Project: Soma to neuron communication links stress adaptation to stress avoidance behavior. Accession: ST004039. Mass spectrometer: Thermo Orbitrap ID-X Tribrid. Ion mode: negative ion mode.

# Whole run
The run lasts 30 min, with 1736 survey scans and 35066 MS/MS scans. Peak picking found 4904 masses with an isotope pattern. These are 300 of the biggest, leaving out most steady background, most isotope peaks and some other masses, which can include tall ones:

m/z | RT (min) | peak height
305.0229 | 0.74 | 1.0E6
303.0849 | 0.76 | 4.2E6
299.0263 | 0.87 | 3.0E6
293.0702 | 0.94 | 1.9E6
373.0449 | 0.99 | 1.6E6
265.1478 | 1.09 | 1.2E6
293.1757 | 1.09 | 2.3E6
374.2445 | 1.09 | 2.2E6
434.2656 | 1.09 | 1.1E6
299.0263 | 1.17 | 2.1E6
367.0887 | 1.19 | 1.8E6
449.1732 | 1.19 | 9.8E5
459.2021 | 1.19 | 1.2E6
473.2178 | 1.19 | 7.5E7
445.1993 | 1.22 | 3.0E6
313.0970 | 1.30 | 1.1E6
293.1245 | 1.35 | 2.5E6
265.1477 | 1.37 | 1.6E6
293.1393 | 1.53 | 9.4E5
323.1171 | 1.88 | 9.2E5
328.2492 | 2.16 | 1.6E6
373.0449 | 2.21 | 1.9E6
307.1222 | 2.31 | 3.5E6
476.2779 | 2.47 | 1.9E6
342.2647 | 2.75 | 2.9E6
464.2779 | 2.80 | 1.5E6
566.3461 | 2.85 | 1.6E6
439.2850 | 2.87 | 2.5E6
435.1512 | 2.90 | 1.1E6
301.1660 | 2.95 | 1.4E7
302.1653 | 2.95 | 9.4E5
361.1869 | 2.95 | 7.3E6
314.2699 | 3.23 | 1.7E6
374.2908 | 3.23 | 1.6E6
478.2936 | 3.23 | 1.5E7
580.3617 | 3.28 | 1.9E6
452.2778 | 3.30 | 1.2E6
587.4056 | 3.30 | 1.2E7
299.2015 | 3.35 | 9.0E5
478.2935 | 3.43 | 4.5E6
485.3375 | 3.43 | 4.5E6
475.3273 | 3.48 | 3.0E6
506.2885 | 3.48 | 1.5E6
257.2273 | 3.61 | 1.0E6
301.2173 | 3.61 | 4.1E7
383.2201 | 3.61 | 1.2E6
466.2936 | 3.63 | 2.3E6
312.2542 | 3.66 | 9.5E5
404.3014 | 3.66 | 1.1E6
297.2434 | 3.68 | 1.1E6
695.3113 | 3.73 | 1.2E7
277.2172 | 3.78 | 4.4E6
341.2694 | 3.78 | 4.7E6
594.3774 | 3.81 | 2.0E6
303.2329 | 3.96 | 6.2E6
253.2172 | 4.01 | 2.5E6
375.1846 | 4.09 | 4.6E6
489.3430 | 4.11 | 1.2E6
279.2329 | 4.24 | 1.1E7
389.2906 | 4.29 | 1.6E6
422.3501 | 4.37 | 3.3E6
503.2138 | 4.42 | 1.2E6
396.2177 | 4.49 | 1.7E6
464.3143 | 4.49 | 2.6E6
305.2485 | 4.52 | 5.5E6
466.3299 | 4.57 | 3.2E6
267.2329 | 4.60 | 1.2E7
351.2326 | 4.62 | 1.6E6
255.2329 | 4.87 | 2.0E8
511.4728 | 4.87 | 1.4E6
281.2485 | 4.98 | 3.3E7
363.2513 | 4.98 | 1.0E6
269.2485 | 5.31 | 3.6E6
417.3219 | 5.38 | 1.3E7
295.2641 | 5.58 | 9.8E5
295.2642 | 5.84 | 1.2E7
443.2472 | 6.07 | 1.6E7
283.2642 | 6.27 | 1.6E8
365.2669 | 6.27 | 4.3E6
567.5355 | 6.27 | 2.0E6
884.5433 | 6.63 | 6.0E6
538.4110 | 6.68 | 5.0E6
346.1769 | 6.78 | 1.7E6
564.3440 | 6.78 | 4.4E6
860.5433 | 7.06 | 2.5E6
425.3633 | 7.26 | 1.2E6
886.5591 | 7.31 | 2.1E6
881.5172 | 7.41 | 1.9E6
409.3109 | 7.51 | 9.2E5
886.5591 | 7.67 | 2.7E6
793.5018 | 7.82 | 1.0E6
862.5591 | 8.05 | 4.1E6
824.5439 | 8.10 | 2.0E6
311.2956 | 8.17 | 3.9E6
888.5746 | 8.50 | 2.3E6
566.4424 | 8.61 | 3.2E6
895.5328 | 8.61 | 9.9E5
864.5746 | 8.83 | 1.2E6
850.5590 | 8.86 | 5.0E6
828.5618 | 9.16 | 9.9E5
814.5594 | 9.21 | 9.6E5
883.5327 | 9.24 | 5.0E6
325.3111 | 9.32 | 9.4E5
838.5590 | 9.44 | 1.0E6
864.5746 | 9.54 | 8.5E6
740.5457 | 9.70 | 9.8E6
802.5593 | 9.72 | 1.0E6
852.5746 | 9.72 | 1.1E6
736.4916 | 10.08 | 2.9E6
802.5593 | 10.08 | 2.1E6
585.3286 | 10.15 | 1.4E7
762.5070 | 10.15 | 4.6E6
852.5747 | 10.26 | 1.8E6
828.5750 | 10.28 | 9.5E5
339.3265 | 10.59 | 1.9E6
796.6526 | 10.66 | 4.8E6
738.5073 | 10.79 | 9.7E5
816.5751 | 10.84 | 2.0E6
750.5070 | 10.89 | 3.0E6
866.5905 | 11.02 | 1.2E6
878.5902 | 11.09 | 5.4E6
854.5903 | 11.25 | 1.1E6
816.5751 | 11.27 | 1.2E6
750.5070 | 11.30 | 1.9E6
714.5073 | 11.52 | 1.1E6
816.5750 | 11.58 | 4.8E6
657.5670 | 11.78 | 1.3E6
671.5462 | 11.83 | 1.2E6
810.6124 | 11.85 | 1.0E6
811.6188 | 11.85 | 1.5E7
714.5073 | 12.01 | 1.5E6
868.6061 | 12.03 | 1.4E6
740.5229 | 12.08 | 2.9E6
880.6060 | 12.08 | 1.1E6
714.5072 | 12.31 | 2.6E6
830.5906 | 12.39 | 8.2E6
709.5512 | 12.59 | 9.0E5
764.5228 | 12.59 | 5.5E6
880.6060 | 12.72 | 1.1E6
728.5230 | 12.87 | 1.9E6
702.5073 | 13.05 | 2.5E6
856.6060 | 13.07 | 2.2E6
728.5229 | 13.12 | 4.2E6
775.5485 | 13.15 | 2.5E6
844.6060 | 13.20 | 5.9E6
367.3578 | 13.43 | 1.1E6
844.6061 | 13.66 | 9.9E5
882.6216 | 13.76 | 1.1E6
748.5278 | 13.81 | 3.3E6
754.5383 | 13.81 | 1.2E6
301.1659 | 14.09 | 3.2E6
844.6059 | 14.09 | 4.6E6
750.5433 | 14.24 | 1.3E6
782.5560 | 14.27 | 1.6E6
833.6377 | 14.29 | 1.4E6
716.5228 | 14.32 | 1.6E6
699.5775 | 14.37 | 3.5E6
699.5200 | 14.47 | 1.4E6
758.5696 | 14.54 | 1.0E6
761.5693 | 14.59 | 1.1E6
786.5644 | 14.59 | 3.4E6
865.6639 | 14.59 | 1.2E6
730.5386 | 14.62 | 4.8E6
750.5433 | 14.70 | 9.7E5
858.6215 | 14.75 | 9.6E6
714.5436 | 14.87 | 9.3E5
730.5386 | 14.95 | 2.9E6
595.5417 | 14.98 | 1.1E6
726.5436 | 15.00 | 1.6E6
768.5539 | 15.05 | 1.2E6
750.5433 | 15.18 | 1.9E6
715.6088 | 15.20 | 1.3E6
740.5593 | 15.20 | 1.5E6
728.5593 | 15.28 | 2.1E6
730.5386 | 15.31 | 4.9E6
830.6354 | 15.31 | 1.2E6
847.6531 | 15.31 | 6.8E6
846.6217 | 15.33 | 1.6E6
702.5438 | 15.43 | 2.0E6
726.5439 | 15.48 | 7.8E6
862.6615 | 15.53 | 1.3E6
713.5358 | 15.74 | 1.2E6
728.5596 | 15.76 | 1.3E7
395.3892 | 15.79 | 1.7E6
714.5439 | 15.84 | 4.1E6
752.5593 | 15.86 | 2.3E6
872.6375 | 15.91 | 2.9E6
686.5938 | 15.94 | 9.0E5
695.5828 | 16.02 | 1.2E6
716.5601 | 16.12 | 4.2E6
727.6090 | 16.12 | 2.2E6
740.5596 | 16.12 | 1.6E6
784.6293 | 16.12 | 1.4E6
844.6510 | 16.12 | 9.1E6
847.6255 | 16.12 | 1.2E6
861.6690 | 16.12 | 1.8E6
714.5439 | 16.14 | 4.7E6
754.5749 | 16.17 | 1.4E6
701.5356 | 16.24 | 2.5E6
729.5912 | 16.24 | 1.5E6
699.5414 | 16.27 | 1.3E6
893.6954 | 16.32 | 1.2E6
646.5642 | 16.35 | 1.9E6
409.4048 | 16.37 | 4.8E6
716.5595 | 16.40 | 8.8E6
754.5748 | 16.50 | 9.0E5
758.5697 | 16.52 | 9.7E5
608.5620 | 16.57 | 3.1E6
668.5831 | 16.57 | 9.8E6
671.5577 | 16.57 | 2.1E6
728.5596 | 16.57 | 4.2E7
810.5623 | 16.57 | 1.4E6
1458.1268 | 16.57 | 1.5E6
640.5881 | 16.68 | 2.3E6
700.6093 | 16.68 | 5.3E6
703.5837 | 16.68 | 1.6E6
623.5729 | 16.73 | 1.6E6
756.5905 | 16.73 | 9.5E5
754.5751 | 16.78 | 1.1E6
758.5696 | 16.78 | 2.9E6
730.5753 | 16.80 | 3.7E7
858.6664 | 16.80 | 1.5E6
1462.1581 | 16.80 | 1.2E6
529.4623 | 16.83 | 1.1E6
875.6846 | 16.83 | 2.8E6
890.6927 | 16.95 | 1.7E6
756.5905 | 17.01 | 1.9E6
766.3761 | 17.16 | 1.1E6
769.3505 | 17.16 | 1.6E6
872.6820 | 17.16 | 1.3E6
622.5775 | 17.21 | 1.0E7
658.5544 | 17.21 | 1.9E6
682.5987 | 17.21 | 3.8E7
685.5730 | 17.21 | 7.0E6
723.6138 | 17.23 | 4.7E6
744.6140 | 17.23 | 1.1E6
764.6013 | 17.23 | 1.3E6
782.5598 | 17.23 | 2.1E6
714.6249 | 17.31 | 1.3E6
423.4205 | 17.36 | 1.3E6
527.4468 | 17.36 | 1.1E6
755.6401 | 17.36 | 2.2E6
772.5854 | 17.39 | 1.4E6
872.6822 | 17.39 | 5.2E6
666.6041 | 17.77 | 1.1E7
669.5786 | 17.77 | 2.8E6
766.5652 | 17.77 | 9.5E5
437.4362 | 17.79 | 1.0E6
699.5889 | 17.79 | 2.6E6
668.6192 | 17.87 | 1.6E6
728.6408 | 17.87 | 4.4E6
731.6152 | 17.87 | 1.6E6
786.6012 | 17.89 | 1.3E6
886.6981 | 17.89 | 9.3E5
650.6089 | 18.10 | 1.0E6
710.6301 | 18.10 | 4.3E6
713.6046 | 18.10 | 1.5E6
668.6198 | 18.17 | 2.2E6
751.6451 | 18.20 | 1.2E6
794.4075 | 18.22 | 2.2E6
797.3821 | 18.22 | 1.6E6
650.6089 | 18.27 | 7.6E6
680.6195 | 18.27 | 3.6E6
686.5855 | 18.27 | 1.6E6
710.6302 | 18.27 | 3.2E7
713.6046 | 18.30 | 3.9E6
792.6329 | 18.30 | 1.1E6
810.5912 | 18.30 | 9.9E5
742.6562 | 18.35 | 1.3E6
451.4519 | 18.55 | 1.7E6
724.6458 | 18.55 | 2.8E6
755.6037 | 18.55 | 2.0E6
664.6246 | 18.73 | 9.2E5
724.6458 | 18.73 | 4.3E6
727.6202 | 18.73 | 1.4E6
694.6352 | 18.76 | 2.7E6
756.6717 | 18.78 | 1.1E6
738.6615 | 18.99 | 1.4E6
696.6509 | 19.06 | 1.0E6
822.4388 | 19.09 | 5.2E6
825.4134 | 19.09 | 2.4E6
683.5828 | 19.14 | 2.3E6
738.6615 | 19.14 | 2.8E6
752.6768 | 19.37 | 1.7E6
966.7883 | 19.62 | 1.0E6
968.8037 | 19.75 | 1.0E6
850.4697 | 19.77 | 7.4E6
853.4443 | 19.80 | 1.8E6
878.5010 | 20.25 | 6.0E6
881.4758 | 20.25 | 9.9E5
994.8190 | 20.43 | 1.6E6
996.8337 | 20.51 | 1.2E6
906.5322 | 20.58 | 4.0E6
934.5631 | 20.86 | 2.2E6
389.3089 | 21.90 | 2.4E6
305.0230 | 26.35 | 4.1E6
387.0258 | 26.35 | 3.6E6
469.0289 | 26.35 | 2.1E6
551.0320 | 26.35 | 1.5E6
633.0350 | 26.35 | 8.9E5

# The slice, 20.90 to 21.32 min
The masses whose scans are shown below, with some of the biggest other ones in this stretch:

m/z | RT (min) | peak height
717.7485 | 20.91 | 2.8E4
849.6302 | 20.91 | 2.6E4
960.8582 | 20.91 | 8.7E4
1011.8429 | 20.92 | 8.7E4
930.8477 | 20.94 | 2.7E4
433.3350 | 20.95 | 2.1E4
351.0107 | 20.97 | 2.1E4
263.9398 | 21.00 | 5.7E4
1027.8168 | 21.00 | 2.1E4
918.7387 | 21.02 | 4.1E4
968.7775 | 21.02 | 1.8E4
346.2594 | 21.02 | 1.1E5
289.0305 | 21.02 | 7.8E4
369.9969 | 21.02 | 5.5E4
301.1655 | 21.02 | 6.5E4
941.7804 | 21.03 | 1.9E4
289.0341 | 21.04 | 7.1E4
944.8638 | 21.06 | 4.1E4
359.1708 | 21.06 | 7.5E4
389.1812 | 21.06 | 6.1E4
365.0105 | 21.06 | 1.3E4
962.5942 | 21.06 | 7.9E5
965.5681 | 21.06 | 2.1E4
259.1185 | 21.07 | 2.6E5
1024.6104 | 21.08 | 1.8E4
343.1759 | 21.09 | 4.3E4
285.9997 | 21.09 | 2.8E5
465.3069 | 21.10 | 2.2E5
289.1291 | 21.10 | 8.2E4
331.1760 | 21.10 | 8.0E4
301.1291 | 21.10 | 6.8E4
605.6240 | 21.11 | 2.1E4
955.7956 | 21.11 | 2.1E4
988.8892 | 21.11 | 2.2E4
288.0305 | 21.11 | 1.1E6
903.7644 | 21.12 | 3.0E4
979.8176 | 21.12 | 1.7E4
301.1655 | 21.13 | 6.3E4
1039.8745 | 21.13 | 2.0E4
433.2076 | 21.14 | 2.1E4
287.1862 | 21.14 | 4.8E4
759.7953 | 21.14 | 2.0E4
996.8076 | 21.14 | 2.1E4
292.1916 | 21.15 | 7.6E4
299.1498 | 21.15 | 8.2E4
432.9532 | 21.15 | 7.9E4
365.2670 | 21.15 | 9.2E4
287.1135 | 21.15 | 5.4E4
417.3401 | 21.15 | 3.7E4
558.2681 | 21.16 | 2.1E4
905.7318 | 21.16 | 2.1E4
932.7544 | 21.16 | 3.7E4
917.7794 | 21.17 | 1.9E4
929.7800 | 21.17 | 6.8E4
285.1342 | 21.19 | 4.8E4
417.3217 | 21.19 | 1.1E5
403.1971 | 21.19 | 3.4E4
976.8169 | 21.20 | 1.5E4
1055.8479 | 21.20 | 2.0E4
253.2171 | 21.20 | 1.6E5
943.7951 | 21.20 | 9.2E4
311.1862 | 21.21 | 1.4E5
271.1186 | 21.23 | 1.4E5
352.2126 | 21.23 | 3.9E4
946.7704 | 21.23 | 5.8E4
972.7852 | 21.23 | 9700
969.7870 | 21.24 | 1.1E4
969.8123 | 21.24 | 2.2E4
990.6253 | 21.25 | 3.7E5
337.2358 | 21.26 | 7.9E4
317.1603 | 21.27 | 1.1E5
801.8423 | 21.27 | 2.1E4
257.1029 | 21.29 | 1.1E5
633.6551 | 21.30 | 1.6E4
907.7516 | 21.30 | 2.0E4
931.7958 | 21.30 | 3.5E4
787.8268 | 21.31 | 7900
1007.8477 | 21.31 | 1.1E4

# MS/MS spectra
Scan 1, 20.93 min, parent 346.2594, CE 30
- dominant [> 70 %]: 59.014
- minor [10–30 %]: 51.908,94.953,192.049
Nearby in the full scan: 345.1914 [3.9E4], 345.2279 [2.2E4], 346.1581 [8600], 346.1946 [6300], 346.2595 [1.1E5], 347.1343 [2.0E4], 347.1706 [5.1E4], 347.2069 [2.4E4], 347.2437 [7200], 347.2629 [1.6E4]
The ion is C18H36NO5-.
Fragment ions:
- 59.014: C2H3O2-

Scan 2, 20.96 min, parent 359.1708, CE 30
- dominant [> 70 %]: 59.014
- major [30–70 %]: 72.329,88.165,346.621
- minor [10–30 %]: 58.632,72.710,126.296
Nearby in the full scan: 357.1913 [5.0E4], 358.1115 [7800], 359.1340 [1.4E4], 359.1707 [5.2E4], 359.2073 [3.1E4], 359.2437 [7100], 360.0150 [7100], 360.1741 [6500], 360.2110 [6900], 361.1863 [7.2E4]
The ion is C17H27O8-. This scan alone may not settle the call. Some main peaks are unassigned, so the spectrum may be mixed.

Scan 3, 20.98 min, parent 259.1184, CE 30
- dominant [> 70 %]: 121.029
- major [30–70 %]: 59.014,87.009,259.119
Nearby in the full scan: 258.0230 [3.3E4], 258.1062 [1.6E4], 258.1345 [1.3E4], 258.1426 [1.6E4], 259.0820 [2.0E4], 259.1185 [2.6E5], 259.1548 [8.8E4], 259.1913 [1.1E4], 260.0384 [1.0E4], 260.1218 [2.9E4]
The ion is C12H19O6-.
Fragment ions:
- 59.014: C2H3O2-
- 87.009: C3H3O3- (loss of C9H16O3)
- 121.029: C7H5O2-
- 259.119: C12H19O6- precursor

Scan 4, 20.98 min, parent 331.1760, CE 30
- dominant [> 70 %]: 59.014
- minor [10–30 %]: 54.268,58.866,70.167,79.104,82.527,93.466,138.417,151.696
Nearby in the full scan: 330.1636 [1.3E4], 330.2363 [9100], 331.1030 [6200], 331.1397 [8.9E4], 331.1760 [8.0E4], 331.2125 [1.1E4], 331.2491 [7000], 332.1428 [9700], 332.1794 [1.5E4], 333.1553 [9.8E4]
Ion formula probably C16H27O7-. This scan alone may not settle the call. Some main peaks are unassigned, so the spectrum may be mixed. The spectrum may be mixed.

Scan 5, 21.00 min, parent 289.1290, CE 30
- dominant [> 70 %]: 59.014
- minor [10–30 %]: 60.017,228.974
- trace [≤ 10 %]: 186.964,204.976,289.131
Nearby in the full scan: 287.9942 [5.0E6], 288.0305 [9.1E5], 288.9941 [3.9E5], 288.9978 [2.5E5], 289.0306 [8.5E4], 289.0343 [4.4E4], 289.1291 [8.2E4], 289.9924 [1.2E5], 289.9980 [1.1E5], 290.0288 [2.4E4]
The ion is C13H21O7-. Another ion of the same compound would help confirm this.
Fragment ions:
- 59.014: C2H3O2-
- 289.131: C13H21O7- precursor

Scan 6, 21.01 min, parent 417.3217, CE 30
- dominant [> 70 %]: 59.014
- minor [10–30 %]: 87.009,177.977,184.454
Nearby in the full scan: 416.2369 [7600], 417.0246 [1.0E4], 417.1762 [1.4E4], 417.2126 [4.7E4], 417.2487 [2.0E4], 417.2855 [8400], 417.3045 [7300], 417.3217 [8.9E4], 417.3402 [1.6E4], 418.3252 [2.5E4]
The ion is C23H45O6-. The spectrum may be mixed.
Fragment ions:
- 59.014: C2H3O2-
- 87.009: C3H3O3-

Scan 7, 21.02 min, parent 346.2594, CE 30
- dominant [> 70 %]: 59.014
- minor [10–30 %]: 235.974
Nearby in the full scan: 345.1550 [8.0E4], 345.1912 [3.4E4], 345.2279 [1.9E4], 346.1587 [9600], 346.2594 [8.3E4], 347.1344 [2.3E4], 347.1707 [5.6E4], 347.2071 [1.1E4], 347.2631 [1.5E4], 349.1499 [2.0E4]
The ion is C18H36NO5-.
Fragment ions:
- 59.014: C2H3O2-
Possible structures for C16H33NO3 [M+CH3COO]- (probability):
- Lauryl diethanolamide, CCCCCCCCCCCC(=O)N(CCO)CCO, p=0.28
- N-[2-(2-hydroxyethoxy)ethyl]dodecanamide, CCCCCCCCCCCC(=O)NCCOCCO, p=0.04
- something else, p=0.68

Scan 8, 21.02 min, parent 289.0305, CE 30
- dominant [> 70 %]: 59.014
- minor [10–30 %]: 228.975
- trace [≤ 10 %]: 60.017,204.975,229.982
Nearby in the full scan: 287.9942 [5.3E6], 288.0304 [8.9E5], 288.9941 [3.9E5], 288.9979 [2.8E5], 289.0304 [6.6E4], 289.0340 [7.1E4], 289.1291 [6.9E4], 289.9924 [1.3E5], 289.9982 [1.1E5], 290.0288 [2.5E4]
Tentative formulas, best first: C9H9N2O9- 0.45. The spectrum may be mixed.

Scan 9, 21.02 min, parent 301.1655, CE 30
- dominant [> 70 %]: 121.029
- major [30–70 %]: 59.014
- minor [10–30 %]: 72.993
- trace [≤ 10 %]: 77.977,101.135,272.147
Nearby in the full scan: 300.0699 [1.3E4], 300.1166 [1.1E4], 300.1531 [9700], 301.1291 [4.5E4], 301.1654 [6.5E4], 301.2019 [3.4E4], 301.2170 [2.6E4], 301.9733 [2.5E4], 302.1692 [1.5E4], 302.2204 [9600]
The ion is C15H25O6-.
Fragment ions:
- 59.014: C2H3O2-
- 72.993: C2HO3-
- 121.029: C7H5O2-

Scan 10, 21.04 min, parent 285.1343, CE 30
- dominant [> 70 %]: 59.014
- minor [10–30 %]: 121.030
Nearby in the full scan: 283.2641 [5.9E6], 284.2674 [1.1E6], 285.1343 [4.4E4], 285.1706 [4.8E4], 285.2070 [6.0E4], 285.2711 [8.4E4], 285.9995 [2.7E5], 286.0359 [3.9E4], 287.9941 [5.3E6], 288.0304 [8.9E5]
Ion formula probably C14H21O6-. This scan alone may not settle the call. The spectrum may be mixed.
Fragment ions:
- 59.014: C2H3O2-
- 121.030: C7H5O2- (loss of C7H16O4)

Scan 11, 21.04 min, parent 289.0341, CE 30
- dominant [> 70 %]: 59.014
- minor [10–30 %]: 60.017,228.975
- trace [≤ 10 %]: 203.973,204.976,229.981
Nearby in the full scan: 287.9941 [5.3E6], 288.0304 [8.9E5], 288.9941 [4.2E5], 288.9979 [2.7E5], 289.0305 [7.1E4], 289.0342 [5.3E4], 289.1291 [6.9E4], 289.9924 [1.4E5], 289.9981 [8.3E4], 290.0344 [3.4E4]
Tentative formulas, best first: C9H10ClN4O5- 0.41; C14H9O7- 0.15. The spectrum may be mixed.

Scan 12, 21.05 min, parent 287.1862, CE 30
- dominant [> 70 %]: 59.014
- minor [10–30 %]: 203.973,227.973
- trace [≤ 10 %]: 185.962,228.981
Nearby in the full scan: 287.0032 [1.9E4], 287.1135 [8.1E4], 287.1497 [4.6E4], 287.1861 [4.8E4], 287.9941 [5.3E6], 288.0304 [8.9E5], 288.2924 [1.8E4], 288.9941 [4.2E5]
The ion is C15H27O5-. Another ion of the same compound would help confirm this.
Fragment ions:
- 59.014: C2H3O2-

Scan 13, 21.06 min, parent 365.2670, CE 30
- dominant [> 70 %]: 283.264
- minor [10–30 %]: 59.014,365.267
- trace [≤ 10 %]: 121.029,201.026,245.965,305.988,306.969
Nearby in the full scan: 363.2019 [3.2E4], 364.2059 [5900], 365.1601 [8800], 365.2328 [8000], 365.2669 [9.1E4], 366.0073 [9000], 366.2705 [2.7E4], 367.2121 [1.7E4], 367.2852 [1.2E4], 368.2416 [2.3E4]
Ion C20H38NaO4-, likely [M-H+HCOONa]- of C19H38O2; structure open. Another ion of the same compound would help confirm this.
Fragment ions:
- 59.014: C2H3O2-
- 283.264: C18H35O2- (loss of C2H3NaO2)
- 365.267: C20H38NaO4- precursor

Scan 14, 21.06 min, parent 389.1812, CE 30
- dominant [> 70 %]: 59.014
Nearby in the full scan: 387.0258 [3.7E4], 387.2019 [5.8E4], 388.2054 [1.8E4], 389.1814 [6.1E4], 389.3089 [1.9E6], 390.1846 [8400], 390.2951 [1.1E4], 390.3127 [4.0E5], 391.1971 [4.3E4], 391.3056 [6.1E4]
The ion is C18H29O9-. This scan alone may not settle the call. The spectrum may be mixed.
Fragment ions:
- 59.014: C2H3O2-

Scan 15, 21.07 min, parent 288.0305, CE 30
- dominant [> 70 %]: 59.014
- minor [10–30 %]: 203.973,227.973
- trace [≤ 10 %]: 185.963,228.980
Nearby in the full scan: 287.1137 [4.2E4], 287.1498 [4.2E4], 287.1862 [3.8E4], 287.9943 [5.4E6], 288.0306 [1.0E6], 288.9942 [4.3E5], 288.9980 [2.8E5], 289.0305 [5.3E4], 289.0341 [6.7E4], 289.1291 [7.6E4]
Tentative formulas, best first: C7H15NO7PS- 0.20. The spectrum may be mixed.

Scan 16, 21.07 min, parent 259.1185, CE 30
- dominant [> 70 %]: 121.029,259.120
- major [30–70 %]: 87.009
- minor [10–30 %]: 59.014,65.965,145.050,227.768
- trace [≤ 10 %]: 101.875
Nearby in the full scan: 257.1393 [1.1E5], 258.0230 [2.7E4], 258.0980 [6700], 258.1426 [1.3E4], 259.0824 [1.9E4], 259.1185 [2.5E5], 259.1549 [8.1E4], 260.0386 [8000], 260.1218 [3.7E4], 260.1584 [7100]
The ion is C12H19O6-.
Fragment ions:
- 59.014: C2H3O2-
- 87.009: C3H3O3- (loss of C9H16O3)
- 121.029: C7H5O2-
- 145.050: C6H9O4- (loss of C6H10O2)
- 259.120: C12H19O6- precursor

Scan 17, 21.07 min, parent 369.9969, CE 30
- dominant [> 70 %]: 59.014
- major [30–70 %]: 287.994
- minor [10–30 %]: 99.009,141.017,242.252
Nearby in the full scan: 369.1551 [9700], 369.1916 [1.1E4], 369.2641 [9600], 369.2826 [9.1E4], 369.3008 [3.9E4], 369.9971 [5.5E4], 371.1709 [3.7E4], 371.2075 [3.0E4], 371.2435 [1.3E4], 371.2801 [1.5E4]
Ion formula probably C13H6F6NO3S-. This scan alone may not settle the call. The spectrum may be mixed.
Fragment ions:
- 59.014: C2H3O2-
- 287.994: C11H5F3NO3S- (loss of C2HF3)
Possible structures for C13H7F6NO3S [M-H]- (probability):
- Batabulin, COc1ccc(NS(=O)(=O)c2c(F)c(F)c(F)c(F)c2F)cc1F, p=0.26
- something else, p=0.74

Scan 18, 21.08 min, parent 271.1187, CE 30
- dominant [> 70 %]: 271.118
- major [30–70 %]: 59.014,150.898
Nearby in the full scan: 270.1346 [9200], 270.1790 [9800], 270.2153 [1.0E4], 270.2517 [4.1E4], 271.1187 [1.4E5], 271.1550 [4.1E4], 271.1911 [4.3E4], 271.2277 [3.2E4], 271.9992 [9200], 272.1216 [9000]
The ion is C13H19O6-. This scan alone may not settle the call.
Fragment ions:
- 59.014: C2H3O2-
- 271.118: C13H19O6- precursor

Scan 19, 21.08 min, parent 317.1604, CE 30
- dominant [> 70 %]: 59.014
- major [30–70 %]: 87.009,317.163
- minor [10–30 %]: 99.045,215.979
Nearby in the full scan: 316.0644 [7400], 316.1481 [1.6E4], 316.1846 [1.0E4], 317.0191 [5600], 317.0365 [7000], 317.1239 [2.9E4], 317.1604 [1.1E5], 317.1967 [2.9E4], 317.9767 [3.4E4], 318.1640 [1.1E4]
The ion is C15H25O7-. This scan alone may not settle the call.
Fragment ions:
- 59.014: C2H3O2-
- 87.009: C3H3O3-
- 99.045: C5H7O2-
- 317.163: C15H25O7- precursor

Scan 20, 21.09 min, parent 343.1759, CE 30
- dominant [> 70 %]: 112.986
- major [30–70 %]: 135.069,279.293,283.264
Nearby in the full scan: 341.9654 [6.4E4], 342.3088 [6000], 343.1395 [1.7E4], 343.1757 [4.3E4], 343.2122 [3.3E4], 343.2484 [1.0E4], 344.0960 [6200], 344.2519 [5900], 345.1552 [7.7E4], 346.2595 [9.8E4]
Ion formula probably C17H27O7-. Some main peaks are unassigned, so the spectrum may be mixed. The spectrum may be mixed.

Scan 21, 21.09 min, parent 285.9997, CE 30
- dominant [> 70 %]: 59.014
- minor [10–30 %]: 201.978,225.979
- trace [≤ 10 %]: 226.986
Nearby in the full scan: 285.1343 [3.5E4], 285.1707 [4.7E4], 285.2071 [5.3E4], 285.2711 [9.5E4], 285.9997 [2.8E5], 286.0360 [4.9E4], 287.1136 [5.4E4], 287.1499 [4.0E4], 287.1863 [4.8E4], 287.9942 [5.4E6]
Precursor loses C2H4O2 to 225.979. Tentative formulas, best first: C5H10N3O7P2- 0.22; C6H10ClN3O6P- 0.22; C7H10Cl2N3O5- 0.22.

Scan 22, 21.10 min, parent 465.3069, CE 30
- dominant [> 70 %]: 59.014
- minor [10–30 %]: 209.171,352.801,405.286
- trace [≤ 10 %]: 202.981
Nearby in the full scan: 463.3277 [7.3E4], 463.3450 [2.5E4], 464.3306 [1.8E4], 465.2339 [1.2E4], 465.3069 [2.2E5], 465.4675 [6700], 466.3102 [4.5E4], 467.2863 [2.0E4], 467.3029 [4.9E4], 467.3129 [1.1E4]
Precursor loses C2H4O2 to 405.286. Tentative formulas, best first: C23H45O9- 0.33.

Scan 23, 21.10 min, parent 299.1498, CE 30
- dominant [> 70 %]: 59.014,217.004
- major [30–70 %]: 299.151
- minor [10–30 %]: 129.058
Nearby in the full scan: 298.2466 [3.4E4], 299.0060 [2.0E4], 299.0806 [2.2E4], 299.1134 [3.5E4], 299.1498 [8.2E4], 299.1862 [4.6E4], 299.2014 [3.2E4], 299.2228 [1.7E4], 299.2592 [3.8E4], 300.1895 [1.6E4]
The ion is C15H23O6-. This scan alone may not settle the call. The spectrum may be mixed.

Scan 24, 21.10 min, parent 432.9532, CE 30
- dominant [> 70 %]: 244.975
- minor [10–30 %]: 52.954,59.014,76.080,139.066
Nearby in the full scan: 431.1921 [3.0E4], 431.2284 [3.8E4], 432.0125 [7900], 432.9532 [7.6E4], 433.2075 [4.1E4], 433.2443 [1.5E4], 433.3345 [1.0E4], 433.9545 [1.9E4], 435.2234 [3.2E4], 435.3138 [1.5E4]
Reads as inorganic or metal-containing ion. This scan alone may not settle the call.

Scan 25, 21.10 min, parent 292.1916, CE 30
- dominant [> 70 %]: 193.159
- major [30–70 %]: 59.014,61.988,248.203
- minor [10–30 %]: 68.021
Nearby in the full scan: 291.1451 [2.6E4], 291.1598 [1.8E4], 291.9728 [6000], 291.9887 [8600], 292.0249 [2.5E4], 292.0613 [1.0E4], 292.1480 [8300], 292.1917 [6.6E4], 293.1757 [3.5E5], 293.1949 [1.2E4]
The ion is C17H26NO3-. This scan alone may not settle the call.
Fragment ions:
- 59.014: C2H3O2-
- 193.159: C13H21O- (loss of C4H5NO2)
- 248.203: C16H26NO- (loss of CO2)

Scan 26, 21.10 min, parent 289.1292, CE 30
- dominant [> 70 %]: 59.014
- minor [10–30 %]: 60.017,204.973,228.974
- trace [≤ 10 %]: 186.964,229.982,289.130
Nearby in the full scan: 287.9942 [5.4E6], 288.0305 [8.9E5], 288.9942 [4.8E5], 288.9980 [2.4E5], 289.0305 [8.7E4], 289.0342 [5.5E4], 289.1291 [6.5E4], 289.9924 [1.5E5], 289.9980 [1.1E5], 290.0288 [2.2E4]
The ion is C13H21O7-. Another ion of the same compound would help confirm this.
Fragment ions:
- 59.014: C2H3O2-
- 289.130: C13H21O7- precursor

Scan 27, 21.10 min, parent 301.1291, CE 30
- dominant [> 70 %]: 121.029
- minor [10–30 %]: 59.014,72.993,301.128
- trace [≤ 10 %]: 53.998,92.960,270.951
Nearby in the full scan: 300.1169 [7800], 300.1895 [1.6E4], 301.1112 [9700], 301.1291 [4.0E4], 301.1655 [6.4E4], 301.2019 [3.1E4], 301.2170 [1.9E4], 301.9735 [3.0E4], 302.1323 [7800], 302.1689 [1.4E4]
Ion formula probably C14H21O7-. This scan alone may not settle the call. The spectrum may be mixed.
Fragment ions:
- 59.014: C2H3O2-
- 72.993: C2HO3-
- 121.029: C7H5O2- (loss of C7H16O5)
- 301.128: C14H21O7- precursor

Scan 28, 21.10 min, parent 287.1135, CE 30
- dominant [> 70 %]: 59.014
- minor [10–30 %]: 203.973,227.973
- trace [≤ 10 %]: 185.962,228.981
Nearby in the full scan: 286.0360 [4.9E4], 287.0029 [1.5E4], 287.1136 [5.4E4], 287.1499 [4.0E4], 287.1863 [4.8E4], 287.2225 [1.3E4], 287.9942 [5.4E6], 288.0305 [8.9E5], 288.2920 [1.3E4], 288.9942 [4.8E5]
Tentative formulas, best first: C13H19O7- 0.43. The spectrum may be mixed.

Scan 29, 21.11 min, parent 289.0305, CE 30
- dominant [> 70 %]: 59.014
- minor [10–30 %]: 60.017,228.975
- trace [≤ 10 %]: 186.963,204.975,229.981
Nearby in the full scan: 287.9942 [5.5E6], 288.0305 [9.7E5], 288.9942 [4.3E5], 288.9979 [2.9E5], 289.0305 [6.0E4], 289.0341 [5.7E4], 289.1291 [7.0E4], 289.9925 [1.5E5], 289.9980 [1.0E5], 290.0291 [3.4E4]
Tentative formulas, best first: C9H9N2O9- 0.40. The spectrum may be mixed.

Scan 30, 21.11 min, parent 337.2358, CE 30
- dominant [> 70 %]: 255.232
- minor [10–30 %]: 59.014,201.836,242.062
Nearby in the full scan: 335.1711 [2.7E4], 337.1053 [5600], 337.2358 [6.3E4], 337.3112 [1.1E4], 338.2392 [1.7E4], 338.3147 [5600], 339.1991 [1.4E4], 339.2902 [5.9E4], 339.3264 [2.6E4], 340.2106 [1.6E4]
Ion C18H34NaO4-, likely [M-H+HCOONa]- of C17H34O2; structure open. Another ion of the same compound would help confirm this.
Fragment ions:
- 59.014: C2H3O2-
- 255.232: C16H31O2- (loss of C2H3NaO2)

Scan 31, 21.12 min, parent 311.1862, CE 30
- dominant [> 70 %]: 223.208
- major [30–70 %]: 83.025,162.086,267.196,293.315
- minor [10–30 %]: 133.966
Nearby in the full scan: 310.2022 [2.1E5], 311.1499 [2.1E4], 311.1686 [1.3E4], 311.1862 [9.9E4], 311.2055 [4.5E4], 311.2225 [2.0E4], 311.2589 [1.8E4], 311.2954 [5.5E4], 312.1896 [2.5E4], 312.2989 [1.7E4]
The ion is C17H27O5-. This scan alone may not settle the call. The spectrum may be mixed.

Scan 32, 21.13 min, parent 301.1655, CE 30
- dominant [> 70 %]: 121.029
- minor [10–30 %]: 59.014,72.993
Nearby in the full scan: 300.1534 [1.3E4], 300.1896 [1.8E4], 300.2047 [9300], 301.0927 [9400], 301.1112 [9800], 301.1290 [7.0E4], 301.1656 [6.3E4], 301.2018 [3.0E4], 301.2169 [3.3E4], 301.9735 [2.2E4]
The ion is C15H25O6-.
Fragment ions:
- 59.014: C2H3O2-
- 72.993: C2HO3-
- 121.029: C7H5O2-

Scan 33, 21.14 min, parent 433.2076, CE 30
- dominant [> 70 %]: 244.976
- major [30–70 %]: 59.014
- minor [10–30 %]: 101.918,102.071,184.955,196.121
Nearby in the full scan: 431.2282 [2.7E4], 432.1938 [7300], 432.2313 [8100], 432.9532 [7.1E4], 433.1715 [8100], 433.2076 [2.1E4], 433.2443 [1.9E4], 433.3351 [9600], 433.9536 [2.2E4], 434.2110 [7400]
Ion formula probably C20H33O10-. Another ion of the same compound would help confirm this. Some main peaks are unassigned, so the spectrum may be mixed. The spectrum may be mixed.

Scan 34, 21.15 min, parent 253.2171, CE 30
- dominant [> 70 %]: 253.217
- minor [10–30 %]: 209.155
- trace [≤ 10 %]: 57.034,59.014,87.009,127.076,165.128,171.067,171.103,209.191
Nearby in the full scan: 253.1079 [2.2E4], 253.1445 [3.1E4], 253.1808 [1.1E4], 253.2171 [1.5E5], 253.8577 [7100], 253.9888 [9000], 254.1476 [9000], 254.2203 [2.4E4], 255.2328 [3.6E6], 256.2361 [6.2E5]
Ion C16H29O2-, likely [M-H]- of C16H30O2; structure open. Likely class: Fatty Acyls.
Fragment ions:
- 57.034: C3H5O- (loss of C13H24O)
- 59.014: C2H3O2- (loss of C14H26)
- 127.076: C7H11O2- (loss of C9H18)
- 165.128: C11H17O- (loss of C5H12O)
- 209.155: C13H21O2- (loss of C3H8)
- 209.191: C14H25O- (loss of C2H4O)
- 253.217: C16H29O2- precursor

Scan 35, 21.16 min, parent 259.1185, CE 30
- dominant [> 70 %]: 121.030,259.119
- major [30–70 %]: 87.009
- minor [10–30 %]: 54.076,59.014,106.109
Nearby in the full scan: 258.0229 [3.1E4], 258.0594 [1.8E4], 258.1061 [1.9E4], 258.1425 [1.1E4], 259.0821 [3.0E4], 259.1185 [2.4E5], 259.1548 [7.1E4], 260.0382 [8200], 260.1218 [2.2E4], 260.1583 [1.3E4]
The ion is C12H19O6-.
Fragment ions:
- 59.014: C2H3O2-
- 87.009: C3H3O3- (loss of C9H16O3)
- 121.030: C7H5O2-
- 259.119: C12H19O6- precursor

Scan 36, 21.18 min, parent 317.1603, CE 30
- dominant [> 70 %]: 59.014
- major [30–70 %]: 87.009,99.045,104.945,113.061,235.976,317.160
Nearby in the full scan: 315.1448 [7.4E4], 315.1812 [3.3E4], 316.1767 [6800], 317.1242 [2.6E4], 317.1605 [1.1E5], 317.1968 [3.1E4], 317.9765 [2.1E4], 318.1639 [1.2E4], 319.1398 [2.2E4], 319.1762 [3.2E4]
Ion formula probably C15H25O7-.
Fragment ions:
- 59.014: C2H3O2-
- 87.009: C3H3O3-
- 99.045: C5H7O2-
- 113.061: C6H9O2-
- 317.160: C15H25O7- precursor

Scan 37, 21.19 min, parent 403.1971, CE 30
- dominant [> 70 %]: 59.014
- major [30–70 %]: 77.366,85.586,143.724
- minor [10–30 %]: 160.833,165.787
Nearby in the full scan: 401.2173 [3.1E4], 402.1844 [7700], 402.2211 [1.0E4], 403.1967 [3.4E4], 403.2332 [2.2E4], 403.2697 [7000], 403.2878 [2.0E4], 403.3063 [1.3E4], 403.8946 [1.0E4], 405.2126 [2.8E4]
Ion formula probably C19H31O9-. Another ion of the same compound would help confirm this. Some main peaks are unassigned, so the spectrum may be mixed. The spectrum may be mixed.

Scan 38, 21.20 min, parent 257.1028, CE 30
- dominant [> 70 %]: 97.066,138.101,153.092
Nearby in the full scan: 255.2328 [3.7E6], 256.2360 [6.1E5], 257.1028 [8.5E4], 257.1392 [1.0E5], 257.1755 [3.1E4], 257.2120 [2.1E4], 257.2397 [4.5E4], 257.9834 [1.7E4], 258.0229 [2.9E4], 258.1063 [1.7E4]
The ion is C12H17O6-.
Fragment ions:
- 97.066: C6H9O- (loss of C6H8O5)
- 153.092: C9H13O2- (loss of C3H4O4)

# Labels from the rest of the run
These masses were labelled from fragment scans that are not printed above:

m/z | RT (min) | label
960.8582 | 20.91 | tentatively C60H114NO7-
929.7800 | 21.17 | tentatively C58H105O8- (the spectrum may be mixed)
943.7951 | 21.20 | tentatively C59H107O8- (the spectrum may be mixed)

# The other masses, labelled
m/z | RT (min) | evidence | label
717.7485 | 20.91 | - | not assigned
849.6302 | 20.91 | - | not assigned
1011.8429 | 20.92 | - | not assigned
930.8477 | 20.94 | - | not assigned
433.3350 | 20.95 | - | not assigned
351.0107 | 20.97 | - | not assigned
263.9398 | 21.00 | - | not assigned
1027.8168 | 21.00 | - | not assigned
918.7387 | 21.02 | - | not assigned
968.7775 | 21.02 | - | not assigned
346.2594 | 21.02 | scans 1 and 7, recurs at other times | C18H36NO5- (perhaps background, or a peak's tail)
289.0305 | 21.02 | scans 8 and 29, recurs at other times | not assigned (perhaps background, or a peak's tail)
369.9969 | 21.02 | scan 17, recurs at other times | tentatively C13H6F6NO3S- (the spectrum may be mixed) (perhaps background, or a peak's tail)
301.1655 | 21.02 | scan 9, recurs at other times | C15H25O6- (perhaps background, or a peak's tail)
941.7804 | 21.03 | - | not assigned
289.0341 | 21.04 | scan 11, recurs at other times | not assigned (perhaps background, or a peak's tail)
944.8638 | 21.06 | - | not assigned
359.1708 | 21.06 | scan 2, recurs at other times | probably C17H27O8- (the spectrum may be mixed) (perhaps background, or a peak's tail)
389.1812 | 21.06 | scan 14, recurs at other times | probably C18H29O9- (the spectrum may be mixed) (perhaps background, or a peak's tail)
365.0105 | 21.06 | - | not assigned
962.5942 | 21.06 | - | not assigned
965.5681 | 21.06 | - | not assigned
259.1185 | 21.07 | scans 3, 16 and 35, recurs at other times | C12H19O6- (perhaps background, or a peak's tail)
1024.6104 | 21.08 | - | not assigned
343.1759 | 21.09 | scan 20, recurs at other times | tentatively C17H27O7- (the spectrum may be mixed) (perhaps background, or a peak's tail)
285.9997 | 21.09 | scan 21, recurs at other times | not assigned (perhaps background, or a peak's tail)
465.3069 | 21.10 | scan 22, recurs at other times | not assigned (perhaps background, or a peak's tail)
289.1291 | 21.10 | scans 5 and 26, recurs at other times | probably C13H21O7- (perhaps background, or a peak's tail)
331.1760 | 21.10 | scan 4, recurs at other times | tentatively C16H27O7- (the spectrum may be mixed) (perhaps background, or a peak's tail)
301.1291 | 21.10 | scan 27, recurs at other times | tentatively C14H21O7- (the spectrum may be mixed) (perhaps background, or a peak's tail)
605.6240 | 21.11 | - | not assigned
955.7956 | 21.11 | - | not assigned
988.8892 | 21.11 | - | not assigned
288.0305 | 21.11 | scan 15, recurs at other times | not assigned (perhaps background, or a peak's tail)
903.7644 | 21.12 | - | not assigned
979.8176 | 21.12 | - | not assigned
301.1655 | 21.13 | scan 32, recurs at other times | C15H25O6- (perhaps background, or a peak's tail)
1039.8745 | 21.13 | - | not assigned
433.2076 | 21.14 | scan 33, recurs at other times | tentatively C20H33O10- (the spectrum may be mixed) (perhaps background, or a peak's tail)
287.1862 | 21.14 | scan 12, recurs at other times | probably C15H27O5- (perhaps background, or a peak's tail)
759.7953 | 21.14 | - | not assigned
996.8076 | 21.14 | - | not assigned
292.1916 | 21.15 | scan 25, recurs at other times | probably C17H26NO3- (perhaps background, or a peak's tail)
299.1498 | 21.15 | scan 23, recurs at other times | probably C15H23O6- (the spectrum may be mixed) (perhaps background, or a peak's tail)
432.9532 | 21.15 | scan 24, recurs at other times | probably an inorganic or metal-containing ion (perhaps background, or a peak's tail)
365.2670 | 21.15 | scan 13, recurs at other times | probably C19H38O2 [M-H+HCOONa]- (perhaps background, or a peak's tail)
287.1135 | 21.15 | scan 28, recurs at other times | not assigned (perhaps background, or a peak's tail)
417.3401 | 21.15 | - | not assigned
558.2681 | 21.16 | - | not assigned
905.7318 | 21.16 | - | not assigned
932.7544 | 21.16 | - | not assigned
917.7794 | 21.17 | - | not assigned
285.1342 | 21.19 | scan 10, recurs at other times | tentatively C14H21O6- (the spectrum may be mixed) (perhaps background, or a peak's tail)
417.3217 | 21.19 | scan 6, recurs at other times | C23H45O6- (the spectrum may be mixed) (perhaps background, or a peak's tail)
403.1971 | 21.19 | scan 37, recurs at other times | tentatively C19H31O9- (the spectrum may be mixed) (perhaps background, or a peak's tail)
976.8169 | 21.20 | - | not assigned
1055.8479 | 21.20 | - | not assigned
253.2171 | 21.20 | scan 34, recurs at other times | probably C16H30O2 [M-H]- (perhaps background, or a peak's tail)
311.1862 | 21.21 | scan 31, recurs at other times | probably C17H27O5- (the spectrum may be mixed) (perhaps background, or a peak's tail)
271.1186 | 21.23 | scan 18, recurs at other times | probably C13H19O6- (perhaps background, or a peak's tail)
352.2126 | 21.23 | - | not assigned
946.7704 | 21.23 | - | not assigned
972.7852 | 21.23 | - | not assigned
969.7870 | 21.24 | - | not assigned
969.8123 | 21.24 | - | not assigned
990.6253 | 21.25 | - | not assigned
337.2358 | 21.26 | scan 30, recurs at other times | probably C17H34O2 [M-H+HCOONa]- (perhaps background, or a peak's tail)
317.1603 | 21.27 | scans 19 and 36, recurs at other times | probably C15H25O7- (perhaps background, or a peak's tail)
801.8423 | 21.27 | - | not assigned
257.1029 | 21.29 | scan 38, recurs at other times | C12H17O6- (perhaps background, or a peak's tail)
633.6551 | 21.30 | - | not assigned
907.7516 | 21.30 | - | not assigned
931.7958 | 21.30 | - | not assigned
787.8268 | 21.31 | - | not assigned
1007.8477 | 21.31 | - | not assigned